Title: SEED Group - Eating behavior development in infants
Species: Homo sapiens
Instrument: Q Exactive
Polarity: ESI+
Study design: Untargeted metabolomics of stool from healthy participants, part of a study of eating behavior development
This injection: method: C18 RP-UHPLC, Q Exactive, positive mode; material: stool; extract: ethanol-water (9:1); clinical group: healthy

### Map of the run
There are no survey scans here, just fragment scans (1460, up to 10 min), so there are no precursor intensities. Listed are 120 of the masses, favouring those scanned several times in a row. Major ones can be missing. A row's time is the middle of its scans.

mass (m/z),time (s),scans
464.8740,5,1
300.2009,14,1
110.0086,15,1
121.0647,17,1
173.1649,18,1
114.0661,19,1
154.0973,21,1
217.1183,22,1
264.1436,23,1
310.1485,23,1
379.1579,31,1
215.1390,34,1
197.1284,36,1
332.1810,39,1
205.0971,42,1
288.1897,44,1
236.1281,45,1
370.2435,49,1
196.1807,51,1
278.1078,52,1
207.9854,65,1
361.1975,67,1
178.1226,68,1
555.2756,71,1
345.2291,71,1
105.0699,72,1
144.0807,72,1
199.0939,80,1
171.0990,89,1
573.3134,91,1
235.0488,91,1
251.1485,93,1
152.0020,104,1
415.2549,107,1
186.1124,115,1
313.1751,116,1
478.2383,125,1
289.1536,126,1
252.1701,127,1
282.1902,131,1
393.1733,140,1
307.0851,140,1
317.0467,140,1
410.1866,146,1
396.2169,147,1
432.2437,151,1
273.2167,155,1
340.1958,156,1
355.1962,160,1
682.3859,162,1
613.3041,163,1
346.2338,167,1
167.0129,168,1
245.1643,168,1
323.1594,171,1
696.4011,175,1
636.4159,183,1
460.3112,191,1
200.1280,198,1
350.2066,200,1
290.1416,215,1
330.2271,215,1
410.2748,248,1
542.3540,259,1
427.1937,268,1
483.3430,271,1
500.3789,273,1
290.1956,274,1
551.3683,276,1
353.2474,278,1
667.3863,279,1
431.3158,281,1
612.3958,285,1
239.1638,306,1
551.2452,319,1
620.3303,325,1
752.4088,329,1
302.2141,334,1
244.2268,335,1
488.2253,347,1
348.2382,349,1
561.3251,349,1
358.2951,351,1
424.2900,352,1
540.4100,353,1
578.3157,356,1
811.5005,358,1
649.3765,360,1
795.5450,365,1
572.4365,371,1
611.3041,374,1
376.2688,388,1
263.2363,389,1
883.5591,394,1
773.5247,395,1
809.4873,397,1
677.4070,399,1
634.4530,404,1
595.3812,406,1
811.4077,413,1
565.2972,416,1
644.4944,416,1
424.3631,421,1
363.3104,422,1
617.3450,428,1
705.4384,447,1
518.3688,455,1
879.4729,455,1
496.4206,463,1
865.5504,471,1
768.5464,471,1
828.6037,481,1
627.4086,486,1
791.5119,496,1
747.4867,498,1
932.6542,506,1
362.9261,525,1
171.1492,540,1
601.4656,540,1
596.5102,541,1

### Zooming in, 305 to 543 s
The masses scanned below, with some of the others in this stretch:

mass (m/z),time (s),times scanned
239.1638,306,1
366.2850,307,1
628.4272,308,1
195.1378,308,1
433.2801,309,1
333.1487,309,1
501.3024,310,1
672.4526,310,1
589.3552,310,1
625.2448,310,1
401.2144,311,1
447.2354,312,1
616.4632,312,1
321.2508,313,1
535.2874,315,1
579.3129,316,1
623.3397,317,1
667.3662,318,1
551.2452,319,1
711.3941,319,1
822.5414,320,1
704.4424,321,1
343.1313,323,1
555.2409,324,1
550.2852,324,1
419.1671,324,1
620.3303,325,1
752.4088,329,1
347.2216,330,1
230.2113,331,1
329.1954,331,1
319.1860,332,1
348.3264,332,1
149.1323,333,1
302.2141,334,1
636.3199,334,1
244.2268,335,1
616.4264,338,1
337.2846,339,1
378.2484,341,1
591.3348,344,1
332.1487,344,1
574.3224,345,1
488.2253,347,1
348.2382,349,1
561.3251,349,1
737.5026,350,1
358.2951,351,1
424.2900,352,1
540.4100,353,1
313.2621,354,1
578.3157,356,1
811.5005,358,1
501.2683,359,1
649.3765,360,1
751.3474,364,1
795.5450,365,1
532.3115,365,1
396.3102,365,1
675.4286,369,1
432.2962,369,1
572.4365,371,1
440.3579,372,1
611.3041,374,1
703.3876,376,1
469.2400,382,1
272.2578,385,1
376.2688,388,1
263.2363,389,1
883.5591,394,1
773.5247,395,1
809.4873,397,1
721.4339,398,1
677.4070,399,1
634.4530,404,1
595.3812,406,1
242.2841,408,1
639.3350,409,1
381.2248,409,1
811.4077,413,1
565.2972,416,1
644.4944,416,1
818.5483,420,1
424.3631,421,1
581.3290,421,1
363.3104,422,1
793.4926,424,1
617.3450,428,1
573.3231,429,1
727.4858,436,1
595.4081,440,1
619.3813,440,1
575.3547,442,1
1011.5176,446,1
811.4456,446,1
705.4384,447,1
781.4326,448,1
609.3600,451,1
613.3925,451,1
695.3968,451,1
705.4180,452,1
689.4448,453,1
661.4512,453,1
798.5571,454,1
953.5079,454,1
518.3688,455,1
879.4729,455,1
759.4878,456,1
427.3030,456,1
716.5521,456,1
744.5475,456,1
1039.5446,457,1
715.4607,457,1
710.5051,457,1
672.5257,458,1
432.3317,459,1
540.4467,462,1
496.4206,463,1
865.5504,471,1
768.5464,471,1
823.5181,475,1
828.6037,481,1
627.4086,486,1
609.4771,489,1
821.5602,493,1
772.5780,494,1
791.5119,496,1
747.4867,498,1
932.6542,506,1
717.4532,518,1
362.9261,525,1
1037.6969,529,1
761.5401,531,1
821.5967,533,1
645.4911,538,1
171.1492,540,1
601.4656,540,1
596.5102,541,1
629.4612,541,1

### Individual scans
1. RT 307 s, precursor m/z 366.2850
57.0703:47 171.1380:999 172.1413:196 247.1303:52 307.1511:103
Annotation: [M+NH4]+ of C18H36O6, probably 2-[2-[2-(2-ethoxyethoxy)ethoxy]ethoxy]ethyl octanoate, CCCCCCCC(=O)OCCOCCOCCOCCOCC.
Ranked candidates for C18H36O6 [M+NH4]+: 2-[2-[2-(2-ethoxyethoxy)ethoxy]ethoxy]ethyl octanoate, CCCCCCCC(=O)OCCOCCOCCOCCOCC (0.74); something else (0.26)
Peak assignments: 57.0703 C4H9+ (*CCCC); 171.1380 C10H19O2+ (*CCOC(=O)CCCCCCC)

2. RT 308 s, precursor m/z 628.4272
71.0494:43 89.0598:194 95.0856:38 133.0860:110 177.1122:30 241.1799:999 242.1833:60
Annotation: Ion C30H62NO12+, likely [M+NH4]+ of C30H58O12; structure open.
Peak assignments: 71.0494 C4H7O+; 89.0598 C4H9O2+; 241.1799 C14H25O3+

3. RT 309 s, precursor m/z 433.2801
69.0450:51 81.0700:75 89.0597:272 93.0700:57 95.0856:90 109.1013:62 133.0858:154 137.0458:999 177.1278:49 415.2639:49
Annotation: Best ion formula, uncertain: C23H37N4O4+.
Peak assignments: 69.0450 C3H5N2+; 81.0700 C6H9+; 93.0700 C7H9+; 95.0856 C7H11+; 109.1013 C8H13+; 137.0458 C5H5N4O+; 177.1278 C12H17O+

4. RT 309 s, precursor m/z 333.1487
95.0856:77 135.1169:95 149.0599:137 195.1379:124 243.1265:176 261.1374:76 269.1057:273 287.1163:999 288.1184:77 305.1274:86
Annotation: Small ions: 135.1169 C10H15+, 95.0856 C7H11+.

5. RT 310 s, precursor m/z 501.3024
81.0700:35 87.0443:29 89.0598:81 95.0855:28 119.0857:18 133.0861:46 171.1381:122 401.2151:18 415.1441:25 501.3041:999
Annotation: Small ions: 171.1381 C10H19O2+, 119.0857 C9H11+, 95.0855 C7H11+, 89.0598 C4H9O2+, 87.0443 C4H7O2+, 81.0700 C6H9+. Commonly read as 89.0598 (polyethylene glycol unit), though other structures fit.

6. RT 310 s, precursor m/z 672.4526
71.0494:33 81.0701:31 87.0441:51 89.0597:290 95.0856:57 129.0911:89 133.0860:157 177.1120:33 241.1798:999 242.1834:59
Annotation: Ion C32H66NO13+, likely [M+NH4]+ of C32H62O13; structure open.
Peak assignments: 87.0441 C4H7O2+; 89.0597 C4H9O2+; 95.0856 C7H11+; 129.0911 C7H13O2+; 241.1798 C14H25O3+

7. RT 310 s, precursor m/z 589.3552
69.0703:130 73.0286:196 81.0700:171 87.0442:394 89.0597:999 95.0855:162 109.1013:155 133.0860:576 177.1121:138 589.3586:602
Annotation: Candidate ion formulas, none certain: C30H53O11+, score 0.09. Small ions: 109.1013 C8H13+, 95.0855 C7H11+, 89.0597 C4H9O2+, 87.0442 C4H7O2+, 81.0700 C6H9+, 73.0286 C3H5O2+, 69.0703 C5H9+. Commonly read as 89.0597 (polyethylene glycol unit), though other structures fit.

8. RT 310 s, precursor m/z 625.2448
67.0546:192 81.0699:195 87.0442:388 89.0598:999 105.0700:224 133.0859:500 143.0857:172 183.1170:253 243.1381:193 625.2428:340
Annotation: Candidate ion formulas, none certain: C28H42NaO14+, score 0.08. Small ions: 143.0857 C11H11+, 105.0700 C8H9+, 89.0598 C4H9O2+, 87.0442 C4H7O2+, 81.0699 C6H9+, 67.0546 C5H7+. Commonly read as 89.0598 (polyethylene glycol unit), though other structures fit.

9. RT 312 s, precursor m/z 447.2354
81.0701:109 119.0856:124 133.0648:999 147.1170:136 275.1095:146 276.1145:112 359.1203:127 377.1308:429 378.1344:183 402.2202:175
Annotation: Small ions: 147.1170 C11H15+, 119.0856 C9H11+, 81.0701 C6H9+.

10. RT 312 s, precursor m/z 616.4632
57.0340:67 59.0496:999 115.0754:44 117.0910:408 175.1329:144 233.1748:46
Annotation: [M+NH4]+ of C30H62O11, probably PPG (10), CC(O)COC(C)COC(C)COC(C)COC(C)COC(C)COC(C)COC(C)COC(C)COC(C)CO. Likely class: Organooxygen compounds.
Ranked candidates for C30H62O11 [M+NH4]+: PPG (10), CC(O)COC(C)COC(C)COC(C)COC(C)COC(C)COC(C)COC(C)COC(C)COC(C)CO (0.81); CC(O)COC(C)COC(C)COC(C)COC(C)COCC(C)OCC(C)OCC(C)OCC(C)OCC(C)O (0.06); something else (0.13)
Peak assignments: 57.0340 C3H5O+; 59.0496 C3H7O+; 115.0754 C6H11O2+; 117.0910 C6H13O2+; 175.1329 C9H19O3+; 233.1748 C12H25O4+

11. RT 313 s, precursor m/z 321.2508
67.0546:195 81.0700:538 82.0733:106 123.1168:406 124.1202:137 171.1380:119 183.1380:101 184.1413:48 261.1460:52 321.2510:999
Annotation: Ion C17H34N2NaO2+, likely [M+Na]+ of C17H34N2O2; structure open. Another ion of the same compound would help confirm this.
Peak assignments: 67.0546 C5H7+; 81.0700 C6H9+; 123.1168 C9H15+; 171.1380 C10H19O2+; 183.1380 C11H19O2+; 321.2510 C17H34N2NaO2+ precursor

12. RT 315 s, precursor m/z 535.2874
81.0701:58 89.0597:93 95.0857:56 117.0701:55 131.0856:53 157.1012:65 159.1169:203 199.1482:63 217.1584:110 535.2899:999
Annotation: Candidate ion formulas, none certain: C24H43N2O11+, score 0.13. Small ions: 159.1169 C12H15+, 157.1012 C12H13+, 131.0856 C10H11+, 117.0701 C9H9+, 95.0857 C7H11+, 89.0597 C4H9O2+, 81.0701 C6H9+. Commonly read as 89.0597 (polyethylene glycol unit), though other structures fit.

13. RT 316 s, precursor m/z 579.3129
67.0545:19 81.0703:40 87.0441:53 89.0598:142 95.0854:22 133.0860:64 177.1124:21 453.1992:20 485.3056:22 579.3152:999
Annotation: Best ion formula, uncertain: C26H47N2O12+. Another ion of the same compound would help confirm this.
Peak assignments: 67.0545 C5H7+; 81.0703 C6H9+; 87.0441 C4H7O2+; 89.0598 C4H9O2+; 95.0854 C7H11+; 177.1124 C8H17O4+; 579.3152 C26H47N2O12+ precursor

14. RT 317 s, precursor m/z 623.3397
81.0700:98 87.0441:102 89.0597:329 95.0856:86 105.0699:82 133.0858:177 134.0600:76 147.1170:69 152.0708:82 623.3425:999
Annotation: Small ions: 152.0708 C8H10NO2+, 147.1170 C11H15+, 105.0699 C8H9+, 95.0856 C7H11+, 89.0597 C4H9O2+, 87.0441 C4H7O2+, 81.0700 C6H9+. Commonly read as 89.0597 (polyethylene glycol unit), though other structures fit.

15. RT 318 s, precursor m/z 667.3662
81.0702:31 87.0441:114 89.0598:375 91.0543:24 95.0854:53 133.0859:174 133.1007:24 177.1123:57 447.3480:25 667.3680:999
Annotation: Candidate ion formulas, none certain: C35H55O12+, score 0.18. Small ions: 95.0854 C7H11+, 91.0543 C7H7+, 89.0598 C4H9O2+, 87.0441 C4H7O2+, 81.0702 C6H9+. Commonly read as 89.0598 (polyethylene glycol unit), though other structures fit.

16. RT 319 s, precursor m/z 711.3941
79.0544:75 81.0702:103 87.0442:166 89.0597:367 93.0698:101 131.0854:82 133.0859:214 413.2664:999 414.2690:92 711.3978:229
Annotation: Small ions: 131.0854 C10H11+, 93.0698 C7H9+, 89.0597 C4H9O2+, 87.0442 C4H7O2+, 81.0702 C6H9+, 79.0544 C6H7+. Commonly read as 89.0597 (polyethylene glycol unit), though other structures fit.

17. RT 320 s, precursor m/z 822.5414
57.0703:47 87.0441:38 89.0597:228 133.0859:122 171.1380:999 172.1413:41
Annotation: [M+NH4]+ of C38H76O17, probably CCCCCCCC(=O)OCCOCCOCCOCCOCCOCCOCCOCCOCCOCCOCCOCCOCCOCCOCCO.
Ranked candidates for C38H76O17 [M+NH4]+: CCCCCCCC(=O)OCCOCCOCCOCCOCCOCCOCCOCCOCCOCCOCCOCCOCCOCCOCCO (0.73); CCCCC(CC)C(=O)OCCOCCOCCOCCOCCOCCOCCOCCOCCOCCOCCOCCOCCOCCOCCO (0.04); something else (0.23)
Peak assignments: 57.0703 C4H9+ (*CCCC); 89.0597 C4H9O2+ (*CCOCCO); 171.1380 C10H19O2+ (*CCOC(=O)CCCCCCC)

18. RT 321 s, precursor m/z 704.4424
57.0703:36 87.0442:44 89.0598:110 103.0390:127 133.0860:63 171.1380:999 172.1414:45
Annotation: [M+NH4]+ of C32H62O15; best candidate, uncertain: CCCCCCCC(=O)OCCOCCOCCOCCOCCOCCOCCOCCOCCOCCOCCOCC(=O)O.
Ranked candidates for C32H62O15 [M+NH4]+: CCCCCCCC(=O)OCCOCCOCCOCCOCCOCCOCCOCCOCCOCCOCCOCC(=O)O (0.54); CCCCCCCC(=O)OCCOC(=O)COCCOCCOCCOCCOCCOCCOCCOCCOCCOCCO (in silico) (0.03); something else (0.43)
Peak assignments: 87.0442 C4H7O2+; 89.0598 C4H9O2+; 103.0390 C4H7O3+; 171.1380 C10H19O2+

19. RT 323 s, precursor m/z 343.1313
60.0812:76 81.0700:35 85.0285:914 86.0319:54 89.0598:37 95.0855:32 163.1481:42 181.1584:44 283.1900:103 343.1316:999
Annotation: Candidate ion formulas, none certain: C15H23N2O5S+, score 0.10. Small ions: 85.0285 C4H5O2+, 60.0812 C3H10N+. Commonly read as 85.0285 (the acylcarnitine marker), though other structures fit.

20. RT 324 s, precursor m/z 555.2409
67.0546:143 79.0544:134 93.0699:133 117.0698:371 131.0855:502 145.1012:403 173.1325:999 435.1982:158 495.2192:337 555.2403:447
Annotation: Ion C25H40NaO12+, likely [M+Na]+ of C25H40O12; structure open. Another ion of the same compound would help confirm this.
Peak assignments: 67.0546 C5H7+; 79.0544 C6H7+; 93.0699 C7H9+; 117.0698 C9H9+; 131.0855 C10H11+; 145.1012 C11H13+; 173.1325 C13H17+; 435.1982 C21H32NaO8+; 495.2192 C23H36NaO10+ (loss of C2H4O2); 555.2403 C25H40NaO12+ precursor

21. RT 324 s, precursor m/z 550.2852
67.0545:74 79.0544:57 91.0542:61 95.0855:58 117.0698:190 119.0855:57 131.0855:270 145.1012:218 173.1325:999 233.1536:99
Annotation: Elutes with scan 20, and the two masses fit one molecule, C25H40O12, as [M+Na]+ there and [M+NH4]+ here. So this ion is probably C25H44NO12+.
Peak assignments: 67.0545 C5H7+; 79.0544 C6H7+; 91.0542 C7H7+; 95.0855 C7H11+; 117.0698 C9H9+; 119.0855 C9H11+; 131.0855 C10H11+; 145.1012 C11H13+; 173.1325 C13H17+; 233.1536 C15H21O2+

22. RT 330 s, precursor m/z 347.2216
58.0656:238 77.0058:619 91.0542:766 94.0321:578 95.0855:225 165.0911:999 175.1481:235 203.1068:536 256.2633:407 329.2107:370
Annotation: Ion C21H31O4+, likely [M+H]+ of C21H30O4; structure open.
Ranked candidates for C21H30O4 [M+H]+: CCOC(=O)C(C)=CCCC1(C)CCc2c(C)c(O)c(C)c(C)c2O1 (0.12); CC(=O)Oc1c(C)c(C)c2c(c1C)CCC(C)(CCCC1(C)CO1)O2 (0.08); Cc1c(C)c2c(c(C)c1O)C=CC(C)(CCCC(C)CCC(=O)O)O2 (in silico) (0.07); something else (0.73)
Peak assignments: 91.0542 C7H7+; 95.0855 C7H11+; 165.0911 C10H13O2+; 175.1481 C13H19+; 203.1068 C13H15O2+; 329.2107 C21H29O3+ (loss of H2O)

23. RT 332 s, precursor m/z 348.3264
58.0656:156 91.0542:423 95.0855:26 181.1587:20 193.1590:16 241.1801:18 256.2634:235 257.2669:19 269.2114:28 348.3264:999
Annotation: Ion C23H42NO+, likely [M]+ of C23H42NO; structure open.
Ranked candidates for C23H42NO [M]+: CCCCCCCCCCCCC(O)C[N+](C)(C)Cc1ccccc1 (in silico) (0.08); CC(O)CCCCCCCCCCCC[N+](C)(C)Cc1ccccc1 (in silico) (0.03); something else (0.89)
Peak assignments: 58.0656 C3H8N+; 91.0542 C7H7+; 95.0855 C7H11+; 181.1587 C12H21O+; 256.2634 C16H34NO+ (loss of C7H8); 348.3264 C23H42NO+ precursor

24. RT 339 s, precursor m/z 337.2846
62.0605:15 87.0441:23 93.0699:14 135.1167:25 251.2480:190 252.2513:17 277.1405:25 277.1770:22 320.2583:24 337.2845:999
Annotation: Best ion formula, uncertain: C20H37N2O2+.
Peak assignments: 62.0605 C2H8NO+; 87.0441 C4H7O2+; 93.0699 C7H9+; 135.1167 C10H15+; 251.2480 C16H31N2+ (loss of C4H6O2); 320.2583 C20H34NO2+ (loss of NH3); 337.2845 C20H37N2O2+ precursor

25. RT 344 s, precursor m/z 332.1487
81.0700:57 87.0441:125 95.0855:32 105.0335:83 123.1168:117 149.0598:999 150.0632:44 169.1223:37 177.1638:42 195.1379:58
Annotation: The ion is C18H22NO5+.
Peak assignments: 81.0700 C6H9+; 87.0441 C4H7O2+; 105.0335 C7H5O+; 123.1168 C9H15+; 149.0598 C9H9O2+; 195.1379 C12H19O2+

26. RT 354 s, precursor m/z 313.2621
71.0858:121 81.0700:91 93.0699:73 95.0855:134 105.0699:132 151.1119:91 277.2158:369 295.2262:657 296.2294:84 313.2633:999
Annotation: Small ions: 105.0699 C8H9+, 95.0855 C7H11+, 93.0699 C7H9+, 81.0700 C6H9+, 71.0858 C5H11+.

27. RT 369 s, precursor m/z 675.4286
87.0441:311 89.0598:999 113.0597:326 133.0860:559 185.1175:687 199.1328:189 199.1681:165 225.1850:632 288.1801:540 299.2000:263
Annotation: Small ions: 113.0597 C6H9O2+, 89.0598 C4H9O2+, 87.0441 C4H7O2+. Commonly read as 89.0598 (polyethylene glycol unit), though other structures fit.

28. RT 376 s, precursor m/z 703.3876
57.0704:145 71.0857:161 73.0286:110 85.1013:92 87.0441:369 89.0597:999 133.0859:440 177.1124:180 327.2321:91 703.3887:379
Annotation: Candidate ion formulas, none certain: C35H59O14+, score 0.18; C33H60NaO14+, score 0.09. Small ions: 89.0597 C4H9O2+, 87.0441 C4H7O2+, 85.1013 C6H13+, 73.0286 C3H5O2+, 71.0857 C5H11+, 57.0704 C4H9+. Commonly read as 89.0597 (polyethylene glycol unit), though other structures fit.

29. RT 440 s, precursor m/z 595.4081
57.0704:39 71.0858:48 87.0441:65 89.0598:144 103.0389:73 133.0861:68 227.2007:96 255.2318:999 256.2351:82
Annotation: Small ions: 103.0389 C4H7O3+, 89.0598 C4H9O2+, 87.0441 C4H7O2+.

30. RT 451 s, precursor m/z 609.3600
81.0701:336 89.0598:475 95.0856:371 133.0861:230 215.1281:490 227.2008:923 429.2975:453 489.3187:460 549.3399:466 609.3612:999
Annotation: Candidate ion formulas, none certain: C31H54NaO10+, score 0.24. Neutral losses: C2H4O2 to 549.3399, C6H12O6 to 429.2975. Small ions: 95.0856 C7H11+, 89.0598 C4H9O2+, 81.0701 C6H9+. Commonly read as 89.0598 (polyethylene glycol unit), though other structures fit.

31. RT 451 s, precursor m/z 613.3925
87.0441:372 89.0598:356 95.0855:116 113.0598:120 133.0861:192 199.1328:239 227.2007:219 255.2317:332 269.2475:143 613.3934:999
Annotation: Candidate ion formulas, none certain: C33H57O10+, score 0.18. Small ions: 113.0598 C6H9O2+, 95.0855 C7H11+, 89.0598 C4H9O2+, 87.0441 C4H7O2+. Commonly read as 89.0598 (polyethylene glycol unit), though other structures fit.

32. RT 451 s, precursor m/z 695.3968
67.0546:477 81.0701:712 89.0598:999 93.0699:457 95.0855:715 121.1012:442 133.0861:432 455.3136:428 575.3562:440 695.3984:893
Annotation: Candidate ion formulas, none certain: C32H59N2O14+, score 0.22. Small ions: 121.1012 C9H13+, 95.0855 C7H11+, 93.0699 C7H9+, 89.0598 C4H9O2+, 81.0701 C6H9+, 67.0546 C5H7+. Commonly read as 89.0598 (polyethylene glycol unit), though other structures fit.

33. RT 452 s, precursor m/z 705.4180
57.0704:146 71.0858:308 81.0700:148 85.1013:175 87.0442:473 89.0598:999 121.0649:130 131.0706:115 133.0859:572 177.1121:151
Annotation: Tentatively CCCCCCCC(=O)OCCOCCOCCOCCOCCOCCOCCOCCOCCOC(=O)CCCCCCC or a related isomer (C34H66O12, [M+K]+). Another ion of the same compound would help confirm this.
Peak assignments: 57.0704 C4H9+; 71.0858 C5H11+; 81.0700 C6H9+; 85.1013 C6H13+; 87.0442 C4H7O2+; 89.0598 C4H9O2+; 121.0649 C8H9O+; 131.0706 C6H11O3+; 177.1121 C8H17O4+

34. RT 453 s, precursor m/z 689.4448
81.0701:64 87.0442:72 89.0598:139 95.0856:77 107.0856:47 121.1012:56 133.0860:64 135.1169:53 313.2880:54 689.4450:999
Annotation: Elutes with scan 33, and together they fit one molecule, C34H66O12, as [M+K]+ there and [M+Na]+ here. The ion is then C34H66NaO12+.
Peak assignments: 81.0701 C6H9+; 87.0442 C4H7O2+; 89.0598 C4H9O2+; 95.0856 C7H11+; 107.0856 C8H11+; 121.1012 C9H13+; 135.1169 C10H15+; 689.4450 C34H66NaO12+ precursor

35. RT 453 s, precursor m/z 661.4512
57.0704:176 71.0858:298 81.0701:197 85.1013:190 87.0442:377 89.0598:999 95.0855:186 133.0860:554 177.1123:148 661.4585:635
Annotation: Candidate ion formulas, none certain: C35H65O11+, score 0.71. The first would be C35H64O11 as [M+H]+. Under C35H65O11+: peaks explained: 177.1123 C8H17O4+, 95.0855 C7H11+, 89.0598 C4H9O2+, 87.0442 C4H7O2+, 85.1013 C6H13+, 81.0701 C6H9+, 71.0858 C5H11+, 57.0704 C4H9+.

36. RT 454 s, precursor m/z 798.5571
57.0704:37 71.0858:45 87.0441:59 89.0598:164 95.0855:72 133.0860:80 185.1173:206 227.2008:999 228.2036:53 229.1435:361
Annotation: Ion C40H80NO14+, likely [M+NH4]+ of C40H76O14; structure open.
Ranked candidates for C40H76O14 [M+NH4]+: CCCCCCCCCCCC(=O)OCCOCCOCCOCCOCCOCCOCCOCCOCCOC(=O)CCCCCCCCC(=O)O (in silico) (0.15); something else (0.85)
Peak assignments: 71.0858 C5H11+; 87.0441 C4H7O2+; 89.0598 C4H9O2+; 95.0855 C7H11+; 185.1173 C10H17O3+; 227.2008 C14H27O2+; 229.1435 C12H21O4+

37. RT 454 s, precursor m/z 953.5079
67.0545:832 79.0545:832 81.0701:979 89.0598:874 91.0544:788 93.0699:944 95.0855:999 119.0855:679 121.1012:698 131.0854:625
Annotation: Ion C47H78NaO18+, likely [M+Na]+ of C47H78O18; structure open. Another ion of the same compound would help confirm this.
Peak assignments: 67.0545 C5H7+; 79.0545 C6H7+; 81.0701 C6H9+; 89.0598 C4H9O2+; 91.0544 C7H7+; 93.0699 C7H9+; 95.0855 C7H11+; 119.0855 C9H11+; 121.1012 C9H13+; 131.0854 C10H11+

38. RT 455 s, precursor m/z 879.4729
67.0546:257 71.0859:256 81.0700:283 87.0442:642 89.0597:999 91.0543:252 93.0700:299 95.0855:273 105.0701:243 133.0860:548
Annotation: Best ion formula, uncertain: C44H72NaO16+. Another ion of the same compound would help confirm this.
Peak assignments: 67.0546 C5H7+; 71.0859 C5H11+; 81.0700 C6H9+; 87.0442 C4H7O2+; 89.0597 C4H9O2+; 91.0543 C7H7+; 93.0700 C7H9+; 95.0855 C7H11+; 105.0701 C8H9+

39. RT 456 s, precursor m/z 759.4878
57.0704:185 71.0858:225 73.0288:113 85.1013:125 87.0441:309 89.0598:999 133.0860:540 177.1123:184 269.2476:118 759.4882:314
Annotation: Best ion formula, uncertain: C38H72NaO13+. Another ion of the same compound would help confirm this.
Peak assignments: 57.0704 C4H9+; 71.0858 C5H11+; 73.0288 C3H5O2+; 85.1013 C6H13+; 87.0441 C4H7O2+; 89.0598 C4H9O2+; 177.1123 C8H17O4+; 269.2476 C17H33O2+; 759.4882 C38H72NaO13+ precursor

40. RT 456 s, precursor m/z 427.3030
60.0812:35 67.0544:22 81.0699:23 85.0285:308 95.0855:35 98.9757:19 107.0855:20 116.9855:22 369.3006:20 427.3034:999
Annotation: Best ion formula, uncertain: C24H43O6+.
Peak assignments: 67.0544 C5H7+; 81.0699 C6H9+; 85.0285 C4H5O2+; 95.0855 C7H11+; 107.0855 C8H11+; 369.3006 C22H41O4+ (loss of C2H2O2); 427.3034 C24H43O6+ precursor

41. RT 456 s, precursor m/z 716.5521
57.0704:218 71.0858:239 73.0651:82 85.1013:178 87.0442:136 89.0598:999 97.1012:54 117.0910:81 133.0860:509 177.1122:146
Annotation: Tentatively CCCCCCCCCCCCCCOCCOCCOCCOCCOCCOCCOCCOCCOCCOCCOCCO or a related isomer (C36H74O12, [M+NH4]+). Likely class: Organooxygen compounds.
Peak assignments: 57.0704 C4H9+; 71.0858 C5H11+; 73.0651 C4H9O+; 85.1013 C6H13+; 87.0442 C4H7O2+; 89.0598 C4H9O2+; 97.1012 C7H13+; 117.0910 C6H13O2+; 177.1122 C8H17O4+

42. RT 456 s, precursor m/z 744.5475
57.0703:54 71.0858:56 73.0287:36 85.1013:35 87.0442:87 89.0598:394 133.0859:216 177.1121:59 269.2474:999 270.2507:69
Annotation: Ion C37H78NO13+, likely [M+NH4]+ of C37H74O13; structure open.
Ranked candidates for C37H74O13 [M+NH4]+: CCCCCCCCCCCCCCC(=O)OCCOCCOCCOCCOCCOCCOCCOCCOCCOCCOCCO (in silico) (0.19); something else (0.81)
Peak assignments: 57.0703 C4H9+; 71.0858 C5H11+; 87.0442 C4H7O2+; 89.0598 C4H9O2+; 177.1121 C8H17O4+; 269.2474 C17H33O2+

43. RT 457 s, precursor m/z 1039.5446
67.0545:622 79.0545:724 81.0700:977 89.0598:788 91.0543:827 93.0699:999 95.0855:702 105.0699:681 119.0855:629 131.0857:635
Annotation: Small ions: 131.0857 C10H11+, 119.0855 C9H11+, 105.0699 C8H9+, 95.0855 C7H11+, 93.0699 C7H9+, 91.0543 C7H7+, 89.0598 C4H9O2+, 81.0700 C6H9+, 79.0545 C6H7+, 67.0545 C5H7+. Commonly read as 91.0543 (benzyl or tropylium), 89.0598 (polyethylene glycol unit), though other structures fit.

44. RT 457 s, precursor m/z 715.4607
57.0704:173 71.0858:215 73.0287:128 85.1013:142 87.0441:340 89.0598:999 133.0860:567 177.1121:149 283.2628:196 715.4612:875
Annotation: Ion C36H68NaO12+, likely [M+Na]+ of C36H68O12; structure open. Another ion of the same compound would help confirm this.
Peak assignments: 57.0704 C4H9+; 71.0858 C5H11+; 73.0287 C3H5O2+; 85.1013 C6H13+; 87.0441 C4H7O2+; 89.0598 C4H9O2+; 177.1121 C8H17O4+; 283.2628 C18H35O2+; 715.4612 C36H68NaO12+ precursor

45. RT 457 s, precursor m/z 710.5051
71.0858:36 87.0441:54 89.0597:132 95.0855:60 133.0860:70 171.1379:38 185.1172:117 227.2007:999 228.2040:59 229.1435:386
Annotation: Elutes with scan 44, and the two masses fit one molecule, C36H68O12, as [M+Na]+ there and [M+NH4]+ here. That would make the ion C36H72NO12+.
Ranked candidates for C36H68O12 [M+NH4]+: CCCCCCCCCCCC(=O)OCCOCCOCCOCCOCCOCCOCCOC(=O)CCCCCCCCC(=O)O (in silico) (0.18); something else (0.82)
Peak assignments: 87.0441 C4H7O2+; 89.0597 C4H9O2+; 95.0855 C7H11+; 185.1172 C10H17O3+; 227.2007 C14H27O2+; 229.1435 C12H21O4+

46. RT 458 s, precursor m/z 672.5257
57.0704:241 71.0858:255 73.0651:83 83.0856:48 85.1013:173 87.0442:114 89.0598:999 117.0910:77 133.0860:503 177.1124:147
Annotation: Tentatively CCCCCCCCCCCCCCOCCOCCOCCOCCOCCOCCOCCOCCOCCOCCO or a related isomer (C34H70O11, [M+NH4]+).
Peak assignments: 57.0704 C4H9+; 71.0858 C5H11+; 73.0651 C4H9O+; 83.0856 C6H11+; 85.1013 C6H13+; 87.0442 C4H7O2+; 89.0598 C4H9O2+; 117.0910 C6H13O2+; 177.1124 C8H17O4+

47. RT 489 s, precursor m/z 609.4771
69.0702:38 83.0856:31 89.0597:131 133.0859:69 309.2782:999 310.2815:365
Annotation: Best ion formula, uncertain: C32H66NO9+. What was isolated is the M+1 isotope of that ion.

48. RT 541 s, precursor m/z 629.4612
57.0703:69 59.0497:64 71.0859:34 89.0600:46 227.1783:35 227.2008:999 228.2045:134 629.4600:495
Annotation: Tentatively CCCCCCCCCCCC(=O)OCCOCCOCCOCCOCCOCCOCCOCCCCCCC or a related isomer (C33H66O9, [M+Na]+).
Peak assignments: 57.0703 C4H9+; 59.0497 C3H7O+; 227.2008 C14H27O2+; 629.4600 C33H66NaO9+ precursor

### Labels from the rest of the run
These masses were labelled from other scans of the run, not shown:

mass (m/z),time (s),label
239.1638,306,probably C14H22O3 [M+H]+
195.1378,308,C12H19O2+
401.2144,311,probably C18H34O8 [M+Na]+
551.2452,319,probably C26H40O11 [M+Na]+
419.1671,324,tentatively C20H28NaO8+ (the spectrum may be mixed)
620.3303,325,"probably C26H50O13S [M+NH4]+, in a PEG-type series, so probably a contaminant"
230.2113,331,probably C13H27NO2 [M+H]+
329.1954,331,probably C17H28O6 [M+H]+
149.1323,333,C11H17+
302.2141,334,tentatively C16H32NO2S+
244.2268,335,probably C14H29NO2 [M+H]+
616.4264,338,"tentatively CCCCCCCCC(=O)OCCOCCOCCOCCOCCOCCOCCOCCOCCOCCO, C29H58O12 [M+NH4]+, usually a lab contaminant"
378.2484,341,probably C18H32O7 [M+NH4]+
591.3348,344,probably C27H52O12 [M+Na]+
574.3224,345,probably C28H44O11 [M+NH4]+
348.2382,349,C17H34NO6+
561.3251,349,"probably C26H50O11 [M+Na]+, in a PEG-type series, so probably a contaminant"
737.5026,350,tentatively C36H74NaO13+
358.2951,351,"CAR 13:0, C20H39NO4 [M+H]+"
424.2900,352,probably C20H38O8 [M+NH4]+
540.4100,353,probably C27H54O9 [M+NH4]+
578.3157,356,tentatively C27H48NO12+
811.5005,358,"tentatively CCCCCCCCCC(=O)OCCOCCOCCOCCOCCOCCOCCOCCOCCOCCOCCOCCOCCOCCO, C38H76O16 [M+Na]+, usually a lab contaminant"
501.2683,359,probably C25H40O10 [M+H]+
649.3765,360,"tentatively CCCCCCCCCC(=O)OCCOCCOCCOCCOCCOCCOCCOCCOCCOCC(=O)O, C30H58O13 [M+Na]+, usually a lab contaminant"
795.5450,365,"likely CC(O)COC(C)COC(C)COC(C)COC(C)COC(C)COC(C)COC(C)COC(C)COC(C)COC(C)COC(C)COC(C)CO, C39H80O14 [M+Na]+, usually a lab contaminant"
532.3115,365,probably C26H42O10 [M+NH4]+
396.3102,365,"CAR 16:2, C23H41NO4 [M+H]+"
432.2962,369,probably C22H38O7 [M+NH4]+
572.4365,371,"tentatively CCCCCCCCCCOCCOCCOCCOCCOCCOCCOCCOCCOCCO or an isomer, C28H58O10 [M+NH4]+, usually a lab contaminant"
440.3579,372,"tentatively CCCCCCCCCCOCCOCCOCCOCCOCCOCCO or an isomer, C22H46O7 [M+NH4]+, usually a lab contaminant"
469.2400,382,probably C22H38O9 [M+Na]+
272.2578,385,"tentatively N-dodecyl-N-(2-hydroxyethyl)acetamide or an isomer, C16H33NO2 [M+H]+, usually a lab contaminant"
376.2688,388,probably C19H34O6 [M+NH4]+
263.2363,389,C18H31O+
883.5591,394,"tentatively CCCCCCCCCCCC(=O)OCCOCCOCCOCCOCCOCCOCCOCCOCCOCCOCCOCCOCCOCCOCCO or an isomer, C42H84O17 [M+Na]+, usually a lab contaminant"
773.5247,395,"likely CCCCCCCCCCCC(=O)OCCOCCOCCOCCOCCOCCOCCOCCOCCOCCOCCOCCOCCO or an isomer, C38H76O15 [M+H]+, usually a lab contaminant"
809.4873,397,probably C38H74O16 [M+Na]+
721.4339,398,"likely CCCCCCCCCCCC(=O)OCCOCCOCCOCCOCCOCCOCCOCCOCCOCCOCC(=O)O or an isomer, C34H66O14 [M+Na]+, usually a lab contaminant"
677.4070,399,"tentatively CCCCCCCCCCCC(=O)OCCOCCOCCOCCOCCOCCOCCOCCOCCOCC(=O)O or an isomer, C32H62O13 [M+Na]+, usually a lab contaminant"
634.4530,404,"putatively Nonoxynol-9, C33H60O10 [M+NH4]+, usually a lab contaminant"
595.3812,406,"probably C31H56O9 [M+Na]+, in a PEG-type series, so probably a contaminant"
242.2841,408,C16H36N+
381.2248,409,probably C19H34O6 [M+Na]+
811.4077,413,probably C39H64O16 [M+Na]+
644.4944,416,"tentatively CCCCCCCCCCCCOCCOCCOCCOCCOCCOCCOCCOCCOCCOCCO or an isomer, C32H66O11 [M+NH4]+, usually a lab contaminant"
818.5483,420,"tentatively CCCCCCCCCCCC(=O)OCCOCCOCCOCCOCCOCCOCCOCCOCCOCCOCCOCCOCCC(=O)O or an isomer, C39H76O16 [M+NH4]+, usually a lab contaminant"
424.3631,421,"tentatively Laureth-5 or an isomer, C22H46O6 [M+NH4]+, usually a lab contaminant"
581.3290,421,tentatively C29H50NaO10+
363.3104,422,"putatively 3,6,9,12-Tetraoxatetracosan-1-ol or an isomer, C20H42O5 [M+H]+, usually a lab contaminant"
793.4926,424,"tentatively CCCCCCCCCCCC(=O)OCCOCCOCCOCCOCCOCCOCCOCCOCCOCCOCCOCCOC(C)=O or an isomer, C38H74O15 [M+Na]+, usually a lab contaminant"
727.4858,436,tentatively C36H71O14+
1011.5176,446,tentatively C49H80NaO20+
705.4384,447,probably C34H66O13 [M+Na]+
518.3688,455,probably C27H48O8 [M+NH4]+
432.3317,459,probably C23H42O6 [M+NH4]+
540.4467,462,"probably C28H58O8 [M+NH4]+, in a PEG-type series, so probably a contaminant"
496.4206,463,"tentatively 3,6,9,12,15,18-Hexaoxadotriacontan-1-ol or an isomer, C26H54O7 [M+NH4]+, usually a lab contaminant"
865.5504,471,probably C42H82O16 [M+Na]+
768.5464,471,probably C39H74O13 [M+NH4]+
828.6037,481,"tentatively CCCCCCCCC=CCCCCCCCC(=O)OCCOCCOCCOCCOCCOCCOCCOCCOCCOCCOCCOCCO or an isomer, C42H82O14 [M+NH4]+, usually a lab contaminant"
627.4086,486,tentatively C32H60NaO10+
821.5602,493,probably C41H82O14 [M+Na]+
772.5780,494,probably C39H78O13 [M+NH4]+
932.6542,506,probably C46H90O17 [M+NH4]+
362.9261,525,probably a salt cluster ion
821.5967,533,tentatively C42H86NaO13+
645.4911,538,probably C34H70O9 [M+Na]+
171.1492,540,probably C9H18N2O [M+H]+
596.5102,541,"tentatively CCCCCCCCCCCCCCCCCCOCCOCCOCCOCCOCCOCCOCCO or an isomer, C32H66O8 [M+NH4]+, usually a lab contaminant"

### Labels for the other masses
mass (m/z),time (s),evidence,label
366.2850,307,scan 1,"likely 2-[2-[2-(2-ethoxyethoxy)ethoxy]ethoxy]ethyl octanoate, C18H36O6 [M+NH4]+, usually a lab contaminant"
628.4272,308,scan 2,probably C30H58O12 [M+NH4]+
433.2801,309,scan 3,tentatively C23H37N4O4+
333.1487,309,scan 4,not assigned
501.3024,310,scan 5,not assigned
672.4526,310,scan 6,probably C32H62O13 [M+NH4]+
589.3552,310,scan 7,not assigned
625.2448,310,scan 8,not assigned
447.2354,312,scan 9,not assigned
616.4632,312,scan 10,"likely PPG (10), C30H62O11 [M+NH4]+, usually a lab contaminant"
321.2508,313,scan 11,probably C17H34N2O2 [M+Na]+
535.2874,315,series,"probably a PEG-type polymer or detergent, one of a series 44.026 Da apart in neutral mass"
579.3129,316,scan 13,tentatively C26H47N2O12+
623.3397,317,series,"probably a PEG-type polymer or detergent, one of a series 44.026 Da apart in neutral mass"
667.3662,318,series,"probably a PEG-type polymer or detergent, one of a series 44.026 Da apart in neutral mass"
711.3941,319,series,"probably a PEG-type polymer or detergent, one of a series 44.026 Da apart in neutral mass"
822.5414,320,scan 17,"likely CCCCCCCC(=O)OCCOCCOCCOCCOCCOCCOCCOCCOCCOCCOCCOCCOCCOCCOCCO, C38H76O17 [M+NH4]+, usually a lab contaminant"
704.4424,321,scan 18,"tentatively CCCCCCCC(=O)OCCOCCOCCOCCOCCOCCOCCOCCOCCOCCOCCOCC(=O)O, C32H62O15 [M+NH4]+, usually a lab contaminant"
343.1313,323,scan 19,not assigned
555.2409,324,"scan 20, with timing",probably [M+Na]+ of the molecule that gives 550.2852 (C25H40O12)
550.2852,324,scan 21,probably C25H40O12 [M+NH4]+
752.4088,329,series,"probably a PEG-type polymer or detergent, one of a series 44.026 Da apart in neutral mass"
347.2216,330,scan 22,probably C21H30O4 [M+H]+
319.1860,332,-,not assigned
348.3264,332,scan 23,probably C23H42NO [M]+
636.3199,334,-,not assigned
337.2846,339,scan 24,tentatively C20H37N2O2+
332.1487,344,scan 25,C18H22NO5+
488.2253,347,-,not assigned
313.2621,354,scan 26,not assigned
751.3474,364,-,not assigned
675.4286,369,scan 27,not assigned
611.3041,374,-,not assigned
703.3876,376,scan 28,not assigned
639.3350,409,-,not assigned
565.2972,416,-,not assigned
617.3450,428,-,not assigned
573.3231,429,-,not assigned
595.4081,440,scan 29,not assigned
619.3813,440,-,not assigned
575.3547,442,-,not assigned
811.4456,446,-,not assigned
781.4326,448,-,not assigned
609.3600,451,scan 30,not assigned
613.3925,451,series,"probably a PEG-type polymer or detergent, one of a series 44.026 Da apart in neutral mass"
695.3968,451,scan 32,not assigned
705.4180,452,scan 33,"tentatively CCCCCCCC(=O)OCCOCCOCCOCCOCCOCCOCCOCCOCCOC(=O)CCCCCCC or an isomer, C34H66O12 [M+K]+, usually a lab contaminant"
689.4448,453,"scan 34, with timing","probably [M+Na]+ of the molecule that gives 705.4180 (C34H66O12), usually a lab contaminant"
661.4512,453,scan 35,not assigned
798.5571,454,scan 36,probably C40H76O14 [M+NH4]+
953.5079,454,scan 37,probably C47H78O18 [M+Na]+
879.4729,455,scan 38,tentatively C44H72NaO16+
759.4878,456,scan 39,tentatively C38H72NaO13+
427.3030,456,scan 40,tentatively C24H43O6+
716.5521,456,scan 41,"tentatively CCCCCCCCCCCCCCOCCOCCOCCOCCOCCOCCOCCOCCOCCOCCOCCO or an isomer, C36H74O12 [M+NH4]+, usually a lab contaminant"
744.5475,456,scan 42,probably C37H74O13 [M+NH4]+
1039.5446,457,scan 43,not assigned
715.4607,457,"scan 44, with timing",probably [M+Na]+ of the molecule that gives 710.5051 (C36H68O12)
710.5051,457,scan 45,probably C36H68O12 [M+NH4]+
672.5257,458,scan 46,"tentatively CCCCCCCCCCCCCCOCCOCCOCCOCCOCCOCCOCCOCCOCCOCCO or an isomer, C34H70O11 [M+NH4]+, usually a lab contaminant"
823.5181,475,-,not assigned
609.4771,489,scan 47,perhaps an isotope peak of C32H66NO9+
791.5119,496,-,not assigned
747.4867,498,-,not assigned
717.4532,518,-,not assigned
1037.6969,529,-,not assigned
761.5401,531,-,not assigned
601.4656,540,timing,"probably [M+Na]+ of the molecule that gives 596.5102 (tentatively CCCCCCCCCCCCCCCCCCOCCOCCOCCOCCOCCOCCOCCO or an isomer), usually a lab contaminant"
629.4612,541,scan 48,"tentatively CCCCCCCCCCCC(=O)OCCOCCOCCOCCOCCOCCOCCOCCCCCCC or an isomer, C33H66O9 [M+Na]+, usually a lab contaminant"

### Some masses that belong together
- At 324 s, 2 masses probably come from one molecule, C25H40O12: 550.2852 [M+NH4]+ and 555.2409 [M+Na]+.
- At 452 s, 2 masses probably come from one molecule, tentatively CCCCCCCC(=O)OCCOCCOCCOCCOCCOCCOCCOCCOCCOC(=O)CCCCCCC or an isomer (C34H66O12), usually a lab contaminant: 705.4180 [M+K]+ and 689.4448 [M+Na]+.
- At 457 s, 2 masses probably come from one molecule, C36H68O12: 710.5051 [M+NH4]+ and 715.4607 [M+Na]+.
- At 541 s, 2 masses probably come from one molecule, tentatively CCCCCCCCCCCCCCCCCCOCCOCCOCCOCCOCCOCCOCCO or an isomer (C32H66O8), usually a lab contaminant: 596.5102 [M+NH4]+ and 601.4656 [M+Na]+.